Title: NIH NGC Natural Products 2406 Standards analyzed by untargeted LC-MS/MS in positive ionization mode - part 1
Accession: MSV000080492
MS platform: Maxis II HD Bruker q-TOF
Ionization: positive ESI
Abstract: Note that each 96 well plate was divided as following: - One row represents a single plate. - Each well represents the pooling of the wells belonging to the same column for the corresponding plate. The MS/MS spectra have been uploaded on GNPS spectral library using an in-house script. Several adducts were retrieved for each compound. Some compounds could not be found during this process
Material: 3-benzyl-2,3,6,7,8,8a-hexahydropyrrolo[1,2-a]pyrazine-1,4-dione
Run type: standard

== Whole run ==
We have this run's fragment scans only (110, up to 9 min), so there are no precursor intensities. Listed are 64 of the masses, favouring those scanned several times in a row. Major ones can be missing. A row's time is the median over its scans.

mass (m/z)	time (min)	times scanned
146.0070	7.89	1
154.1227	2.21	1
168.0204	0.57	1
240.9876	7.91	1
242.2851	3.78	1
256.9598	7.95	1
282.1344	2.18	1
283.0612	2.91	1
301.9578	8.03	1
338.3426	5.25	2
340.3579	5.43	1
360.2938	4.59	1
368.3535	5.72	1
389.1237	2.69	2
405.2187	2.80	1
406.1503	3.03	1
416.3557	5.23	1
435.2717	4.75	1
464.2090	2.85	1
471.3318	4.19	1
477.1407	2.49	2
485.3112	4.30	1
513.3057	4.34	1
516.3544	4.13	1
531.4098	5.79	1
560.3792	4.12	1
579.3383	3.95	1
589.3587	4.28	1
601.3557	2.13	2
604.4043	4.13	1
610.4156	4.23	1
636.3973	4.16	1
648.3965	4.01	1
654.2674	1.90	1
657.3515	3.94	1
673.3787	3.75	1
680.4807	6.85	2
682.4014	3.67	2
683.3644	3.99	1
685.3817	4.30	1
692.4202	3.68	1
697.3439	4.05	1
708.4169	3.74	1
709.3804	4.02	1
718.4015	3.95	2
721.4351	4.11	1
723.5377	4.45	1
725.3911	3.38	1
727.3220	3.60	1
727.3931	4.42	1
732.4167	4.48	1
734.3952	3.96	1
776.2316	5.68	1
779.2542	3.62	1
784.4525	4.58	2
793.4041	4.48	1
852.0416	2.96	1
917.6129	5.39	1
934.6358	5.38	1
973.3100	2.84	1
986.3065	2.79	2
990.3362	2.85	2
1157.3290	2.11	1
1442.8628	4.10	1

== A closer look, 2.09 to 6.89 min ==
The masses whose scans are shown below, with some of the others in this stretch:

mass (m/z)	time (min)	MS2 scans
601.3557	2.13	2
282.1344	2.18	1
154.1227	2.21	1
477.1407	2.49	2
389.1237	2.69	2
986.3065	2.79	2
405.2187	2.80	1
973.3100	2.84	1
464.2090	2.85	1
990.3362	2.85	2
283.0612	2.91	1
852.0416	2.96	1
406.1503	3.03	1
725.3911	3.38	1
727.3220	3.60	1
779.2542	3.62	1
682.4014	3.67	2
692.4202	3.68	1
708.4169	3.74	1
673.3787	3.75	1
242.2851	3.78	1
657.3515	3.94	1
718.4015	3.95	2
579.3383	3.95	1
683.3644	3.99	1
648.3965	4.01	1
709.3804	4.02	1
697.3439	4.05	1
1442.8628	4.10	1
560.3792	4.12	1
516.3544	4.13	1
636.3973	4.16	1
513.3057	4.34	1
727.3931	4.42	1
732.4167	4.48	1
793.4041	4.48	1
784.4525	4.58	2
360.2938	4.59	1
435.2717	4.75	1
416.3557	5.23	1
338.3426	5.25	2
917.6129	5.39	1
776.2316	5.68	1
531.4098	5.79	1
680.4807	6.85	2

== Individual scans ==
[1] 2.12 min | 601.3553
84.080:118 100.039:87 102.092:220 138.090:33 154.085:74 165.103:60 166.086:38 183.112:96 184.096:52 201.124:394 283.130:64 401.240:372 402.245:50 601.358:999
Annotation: Best structure, with high confidence: deferrioxamine E, O=C1CCC(O)=NCCCCCN(O)C(=O)CCC(O)=NCCCCCN(O)C(=O)CCC(O)=NCCCCCN1O (C27H48N6O9, [M+H]+). Confidence 0.94.
Chance of each structure for C27H48N6O9 [M+H]+:
- deferrioxamine E, O=C1CCC(O)=NCCCCCN(O)C(=O)CCC(O)=NCCCCCN(O)C(=O)CCC(O)=NCCCCCN1O 0.94
- none of these 0.06
Annotated peaks:
- 601.358 precursor
- 201.124 C9H17N2O3+
- 183.112 C9H15N2O2+
- 166.086 C9H12NO2+
- 165.103 C9H13N2O+
- 154.085 C8H12NO2+
- 138.090 C8H12NO+
- 102.092 C5H12NO+
- 100.039 C4H6NO2+
- 84.080 C5H10N+

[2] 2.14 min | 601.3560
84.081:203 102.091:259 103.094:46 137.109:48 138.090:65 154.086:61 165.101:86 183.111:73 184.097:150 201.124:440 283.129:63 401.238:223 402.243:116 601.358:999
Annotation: Best structure, with high confidence: deferrioxamine E, O=C1CCC(O)=NCCCCCN(O)C(=O)CCC(O)=NCCCCCN(O)C(=O)CCC(O)=NCCCCCN1O (C27H48N6O9, [M+H]+). Confidence 0.92. Class: Macrolactams.
Chance of each structure for C27H48N6O9 [M+H]+:
- deferrioxamine E, O=C1CCC(O)=NCCCCCN(O)C(=O)CCC(O)=NCCCCCN(O)C(=O)CCC(O)=NCCCCCN1O 0.92
- none of these 0.08
Annotated peaks:
- 601.358 precursor
- 402.243 C15H36N3O9+
- 201.124 C9H17N2O3+
- 184.097 C9H14NO3+
- 183.111 C4H15N4O4+
- 154.086 C8H12NO2+
- 137.109 C8H13N2+
- 102.091 C5H12NO+
- 84.081 C5H10N+

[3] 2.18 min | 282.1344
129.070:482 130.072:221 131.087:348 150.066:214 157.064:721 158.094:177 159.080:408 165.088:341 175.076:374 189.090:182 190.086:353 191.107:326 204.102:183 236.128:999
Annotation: C14H20NO5+; most likely C14H19NO5 as [M+H]+. No structure assigned. Confidence 0.78.
Chance of each structure for C14H19NO5 [M+H]+:
- COc1c(C)cc2c(c1O)C(CO)N(C=O)C(CO)C2 (in silico) 0.14
- none of these 0.86
Annotated peaks:
- 236.128 C13H18NO3+ (loss of CH2O2)
- 204.102 C12H14NO2+ (loss of C2H6O3)
- 191.107 C12H15O2+ (loss of C2H5NO3)
- 190.086 C11H12NO2+ (loss of C3H8O3)
- 189.090 C12H13O2+ (loss of C2H7NO3)
- 175.076 C11H11O2+
- 159.080 C11H11O+
- 157.064 C11H9O+
- 131.087 C10H11+
- 129.070 C10H9+

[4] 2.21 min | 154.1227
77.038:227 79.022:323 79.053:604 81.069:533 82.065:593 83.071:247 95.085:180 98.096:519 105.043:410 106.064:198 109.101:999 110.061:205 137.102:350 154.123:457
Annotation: Ion formula C9H16NO+; adduct and structure open. Confidence 0.95.
Annotated peaks:
- 154.123 precursor
- 110.061 C6H8NO+ (loss of C3H8)
- 109.101 C8H13+ (loss of CH3NO)
- 106.064 C7H8N+
- 98.096 C6H12N+ (loss of C3H4O)
- 95.085 C7H11+ (loss of C2H5NO)
- 82.065 C5H8N+ (loss of C4H8O)
- 81.069 C6H9+ (loss of C3H7NO)
- 79.053 C6H7+ (loss of C3H9NO)
- 77.038 C6H5+

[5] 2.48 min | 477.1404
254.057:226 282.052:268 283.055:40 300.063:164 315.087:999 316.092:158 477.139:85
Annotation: [M+H]+ of C23H24O11: linaroside, COc1ccc(-c2cc(=O)c3c(O)c(OC)c(OC4OC(CO)C(O)C(O)C4O)cc3o2)cc1, or an isomer much like it. Confidence 0.99. Class: Flavonoids.
Annotated peaks:
- 477.139 precursor
- 315.087 C17H15O6+

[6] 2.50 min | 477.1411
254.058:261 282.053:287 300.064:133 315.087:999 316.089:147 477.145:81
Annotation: [M+H]+ of C23H24O11: linaroside, COc1ccc(-c2cc(=O)c3c(O)c(OC)c(OC4OC(CO)C(O)C(O)C4O)cc3o2)cc1, or an isomer much like it. Confidence 0.99. Class: Flavonoids.
Annotated peaks:
- 477.145 precursor
- 315.087 C17H15O6+

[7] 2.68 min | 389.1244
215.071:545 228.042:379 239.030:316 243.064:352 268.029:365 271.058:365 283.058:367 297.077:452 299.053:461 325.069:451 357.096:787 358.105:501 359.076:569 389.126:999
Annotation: Best ion formula, uncertain: C20H21O8+. A better scan would help confirm this. Confidence 0.87.
Annotated peaks:
- 389.126 precursor
- 359.076 C18H15O8+ (loss of C2H6)
- 357.096 C19H17O7+ (loss of CH4O)
- 325.069 C18H13O6+
- 299.053 C16H11O6+ (loss of C4H10O2)
- 297.077 C17H13O5+ (loss of C3H8O3)
- 283.058 C16H11O5+
- 271.058 C15H11O5+
- 243.064 C14H11O4+
- 215.071 C13H11O3+

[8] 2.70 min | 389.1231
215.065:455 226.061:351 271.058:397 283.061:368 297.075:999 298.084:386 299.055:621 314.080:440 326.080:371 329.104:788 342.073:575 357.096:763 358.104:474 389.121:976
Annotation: Best ion formula, uncertain: C20H21O8+. A better scan would help confirm this. Confidence 0.83.
Annotated peaks:
- 389.121 precursor
- 357.096 C19H17O7+ (loss of CH4O)
- 329.104 C18H17O6+ (loss of C2H4O2)
- 299.055 C16H11O6+ (loss of C4H10O2)
- 297.075 C17H13O5+ (loss of C3H8O3)
- 283.061 C16H11O5+
- 271.058 C15H11O5+

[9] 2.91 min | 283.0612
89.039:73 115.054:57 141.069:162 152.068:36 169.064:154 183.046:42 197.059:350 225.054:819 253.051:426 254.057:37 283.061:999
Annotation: C16H11O5+; most likely C16H10O5 as [M+H]+. No structure assigned. Confidence 0.97. Class: Isoflavonoids.
Chance of each structure for C16H10O5 [M+H]+:
- Pseudobaptigenin, O=c1c(-c2ccc3c(c2)OCO3)coc2cc(O)ccc12 0.21
- Dehydromaackiain, Oc1ccc2c(c1)OCc1c-2oc2cc3c(cc12)OCO3 0.06
- none of these 0.73
Annotated peaks:
- 283.061 precursor
- 253.051 C15H9O4+ (loss of CH2O)
- 225.054 C14H9O3+ (loss of C2H2O2)
- 197.059 C13H9O2+ (loss of C3H2O3)
- 183.046 C12H7O2+
- 169.064 C12H9O+
- 115.054 C9H7+
- 89.039 C7H5+

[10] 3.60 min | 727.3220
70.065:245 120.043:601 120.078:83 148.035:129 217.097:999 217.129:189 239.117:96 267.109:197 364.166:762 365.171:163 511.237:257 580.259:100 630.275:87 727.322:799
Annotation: Best ion formula, uncertain: C42H43N6O6+. Confidence 0.74.
Annotated peaks:
- 727.322 precursor
- 630.275 C37H36N5O5+ (loss of C5H7NO)
- 267.109 C11H15N4O4+
- 239.117 C15H15N2O+
- 217.129 C8H17N4O3+
- 217.097 C12H13N2O2+
- 148.035 C3H6N3O4+
- 120.078 C3H10N3O2+
- 70.065 C4H8N+

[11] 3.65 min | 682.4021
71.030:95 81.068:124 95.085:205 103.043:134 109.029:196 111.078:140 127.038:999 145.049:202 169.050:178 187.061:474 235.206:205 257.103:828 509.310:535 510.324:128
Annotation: Best ion formula, uncertain: C32H60NO14+. Confidence 0.58.
Chance of each structure for C32H56O14 [M+NH4]+:
- CC(=O)OCC1OC(OC2C(OC(C)CCCCCCC=CCCCCCCCC(=O)O)OC(CO)C(O)C2O)C(O)C(O)C1O 0.10
- CC(=O)OCC1OC(OC2C(OCCCCCCCCC=CCCCCCCCC(=O)O)OC(CO)C(O)C2O)C(O)C(O)C1O 0.09
- CC(=O)OCC1OC(OC(C)CCCCCCC=CCCCCCCCC(=O)O)C(OC2OC(CO)C(O)C(O)C2O)C(O)C1O 0.04
- none of these 0.77
Annotated peaks:
- 510.324 C24H48NO10+
- 257.103 C12H17O6+
- 235.206 C16H27O+
- 187.061 C8H11O5+
- 169.050 C8H9O4+
- 145.049 C6H9O4+
- 127.038 C6H7O3+
- 109.029 C6H5O2+
- 95.085 C7H11+

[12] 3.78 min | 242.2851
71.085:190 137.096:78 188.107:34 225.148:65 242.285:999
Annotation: Ion formula C16H36N+; adduct and structure open. Confidence 0.95. Class: Organonitrogen compounds.
Annotated peaks:
- 242.285 precursor
- 71.085 C5H11+

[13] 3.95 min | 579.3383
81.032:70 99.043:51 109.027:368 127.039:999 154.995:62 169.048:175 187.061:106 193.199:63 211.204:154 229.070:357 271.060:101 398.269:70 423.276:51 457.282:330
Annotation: Best ion formula, uncertain: C28H51O12+. Confidence 0.65.
Chance of each structure for C28H50O12 [M+H]+:
- Ustilipid F3, CCCCCCCCCCCCCC(=O)OC1C(OC(C)=O)C(CO)OC(OCC(O)C(O)CO)C1OC(C)=O 0.29
- none of these 0.71
Annotated peaks:
- 457.282 C24H41O8+
- 271.060 C15H11O5+
- 229.070 C10H13O6+
- 211.204 C14H27O+
- 187.061 C8H11O5+
- 169.048 C8H9O4+
- 127.039 C6H7O3+
- 109.027 C6H5O2+
- 99.043 C5H7O2+
- 81.032 C5H5O+

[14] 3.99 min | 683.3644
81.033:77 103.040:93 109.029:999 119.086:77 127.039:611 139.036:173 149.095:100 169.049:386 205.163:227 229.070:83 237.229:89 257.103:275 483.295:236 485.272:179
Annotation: Best ion formula, uncertain: C35H55O13+. Confidence 0.79.
Annotated peaks:
- 485.272 C25H41O9+
- 483.295 C26H43O8+
- 257.103 C12H17O6+
- 229.070 C10H13O6+
- 169.049 C8H9O4+
- 149.095 C10H13O+
- 127.039 C6H7O3+
- 119.086 C9H11+
- 109.029 C6H5O2+
- 103.040 C4H7O3+
- 81.033 C5H5O+

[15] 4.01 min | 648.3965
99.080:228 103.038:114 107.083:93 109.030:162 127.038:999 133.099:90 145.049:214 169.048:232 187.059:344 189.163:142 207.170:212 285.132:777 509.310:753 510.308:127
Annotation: Best ion formula, uncertain: C31H55N5NaO8+. This spectrum alone may not be enough to confirm it. Confidence 0.72.
Annotated peaks:
- 109.030 C6H5O2+
- 103.038 C4H7O3+
- 99.080 C6H11O+

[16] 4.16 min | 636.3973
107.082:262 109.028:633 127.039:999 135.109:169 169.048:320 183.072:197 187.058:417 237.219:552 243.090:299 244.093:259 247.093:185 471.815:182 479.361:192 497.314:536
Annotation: Best ion formula, uncertain: C31H58NO12+. Confidence 0.53.
Annotated peaks:
- 479.361 C25H51O8+
- 237.219 C16H29O+
- 187.058 C8H11O5+
- 169.048 C8H9O4+
- 127.039 C6H7O3+
- 109.028 C6H5O2+

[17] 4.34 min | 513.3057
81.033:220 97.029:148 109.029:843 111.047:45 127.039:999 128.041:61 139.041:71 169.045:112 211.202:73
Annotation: Best ion formula, uncertain: C27H45O9+. Confidence 0.71.
Annotated peaks:
- 139.041 C7H7O3+
- 127.039 C6H7O3+
- 109.029 C6H5O2+
- 97.029 C5H5O2+
- 81.033 C5H5O+

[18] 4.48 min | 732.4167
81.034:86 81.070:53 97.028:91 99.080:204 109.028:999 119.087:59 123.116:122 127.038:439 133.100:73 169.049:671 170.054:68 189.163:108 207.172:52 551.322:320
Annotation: Best ion formula, uncertain: C36H62NO14+. Confidence 0.53.
Annotated peaks:
- 551.322 C30H47O9+
- 207.172 C14H23O+
- 189.163 C14H21+
- 169.049 C8H9O4+
- 133.100 C10H13+
- 127.038 C6H7O3+
- 123.116 C9H15+
- 119.087 C9H11+
- 109.028 C6H5O2+
- 99.080 C6H11O+
- 97.028 C5H5O2+
- 81.070 C6H9+
- 81.034 C5H5O+

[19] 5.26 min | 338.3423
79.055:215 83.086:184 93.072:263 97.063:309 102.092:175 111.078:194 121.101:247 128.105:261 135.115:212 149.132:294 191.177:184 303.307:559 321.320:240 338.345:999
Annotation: Tentatively the lipid FA 22:1 amide (C22H43NO, [M+H]+).

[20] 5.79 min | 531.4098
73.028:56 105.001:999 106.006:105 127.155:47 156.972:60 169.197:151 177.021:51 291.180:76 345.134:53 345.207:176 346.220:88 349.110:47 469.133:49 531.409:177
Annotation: C30H59O5S+; most likely C30H58O5S as [M+H]+. No structure assigned. Confidence 0.94. Class: Carboxylic acids and derivatives.
Annotated peaks:
- 531.409 precursor
- 345.207 C18H33O4S+
- 291.180 C18H27OS+
- 177.021 C6H9O4S+
- 169.197 C12H25+
- 105.001 C3H5O2S+
- 73.028 C3H5O2+

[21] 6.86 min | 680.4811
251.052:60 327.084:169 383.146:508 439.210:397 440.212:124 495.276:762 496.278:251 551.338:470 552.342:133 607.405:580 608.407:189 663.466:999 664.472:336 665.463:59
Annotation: Best ion formula, uncertain: C42H67NO4P+. A better scan would help confirm this. Some main peaks are unassigned, so the spectrum may be mixed.

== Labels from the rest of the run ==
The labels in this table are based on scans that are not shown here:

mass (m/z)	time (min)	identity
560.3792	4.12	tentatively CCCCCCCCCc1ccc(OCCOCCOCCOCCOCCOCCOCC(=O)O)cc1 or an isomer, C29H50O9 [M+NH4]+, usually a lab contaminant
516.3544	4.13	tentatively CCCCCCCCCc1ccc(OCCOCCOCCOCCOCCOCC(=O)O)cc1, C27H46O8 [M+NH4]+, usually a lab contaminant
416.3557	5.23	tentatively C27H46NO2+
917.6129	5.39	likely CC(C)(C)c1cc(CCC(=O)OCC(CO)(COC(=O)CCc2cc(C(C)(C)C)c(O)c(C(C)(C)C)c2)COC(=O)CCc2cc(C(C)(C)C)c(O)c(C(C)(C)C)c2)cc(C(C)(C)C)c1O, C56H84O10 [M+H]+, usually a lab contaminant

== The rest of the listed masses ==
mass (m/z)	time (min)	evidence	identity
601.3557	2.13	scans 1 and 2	deferrioxamine E, C27H48N6O9 [M+H]+
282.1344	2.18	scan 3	probably C14H19NO5 [M+H]+
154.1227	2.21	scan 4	C9H16NO+
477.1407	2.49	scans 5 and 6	linaroside or an isomer, C23H24O11 [M+H]+
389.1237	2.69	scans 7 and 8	tentatively C20H21O8+
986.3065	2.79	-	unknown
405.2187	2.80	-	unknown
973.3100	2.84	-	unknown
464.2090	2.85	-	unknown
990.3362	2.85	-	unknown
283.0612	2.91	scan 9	probably C16H10O5 [M+H]+
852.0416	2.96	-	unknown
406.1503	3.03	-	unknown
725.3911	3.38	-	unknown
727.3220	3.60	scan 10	tentatively C42H43N6O6+
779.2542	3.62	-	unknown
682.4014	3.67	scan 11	tentatively C32H60NO14+
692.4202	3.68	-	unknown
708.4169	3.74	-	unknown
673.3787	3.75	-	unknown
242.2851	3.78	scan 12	C16H36N+
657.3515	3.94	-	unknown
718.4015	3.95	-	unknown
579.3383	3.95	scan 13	tentatively C28H51O12+
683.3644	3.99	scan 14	tentatively C35H55O13+
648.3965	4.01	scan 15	tentatively C31H55N5NaO8+
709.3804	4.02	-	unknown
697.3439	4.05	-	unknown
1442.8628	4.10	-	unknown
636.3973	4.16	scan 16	tentatively C31H58NO12+
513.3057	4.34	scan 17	tentatively C27H45O9+
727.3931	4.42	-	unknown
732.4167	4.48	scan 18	tentatively C36H62NO14+
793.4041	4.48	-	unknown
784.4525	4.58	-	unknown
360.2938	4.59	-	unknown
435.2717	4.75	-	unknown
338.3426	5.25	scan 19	tentatively FA 22:1 amide, C22H43NO [M+H]+, usually a lab contaminant
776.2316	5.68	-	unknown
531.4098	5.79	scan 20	probably C30H58O5S [M+H]+
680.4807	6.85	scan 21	tentatively C42H67NO4P+ (the spectrum may be mixed)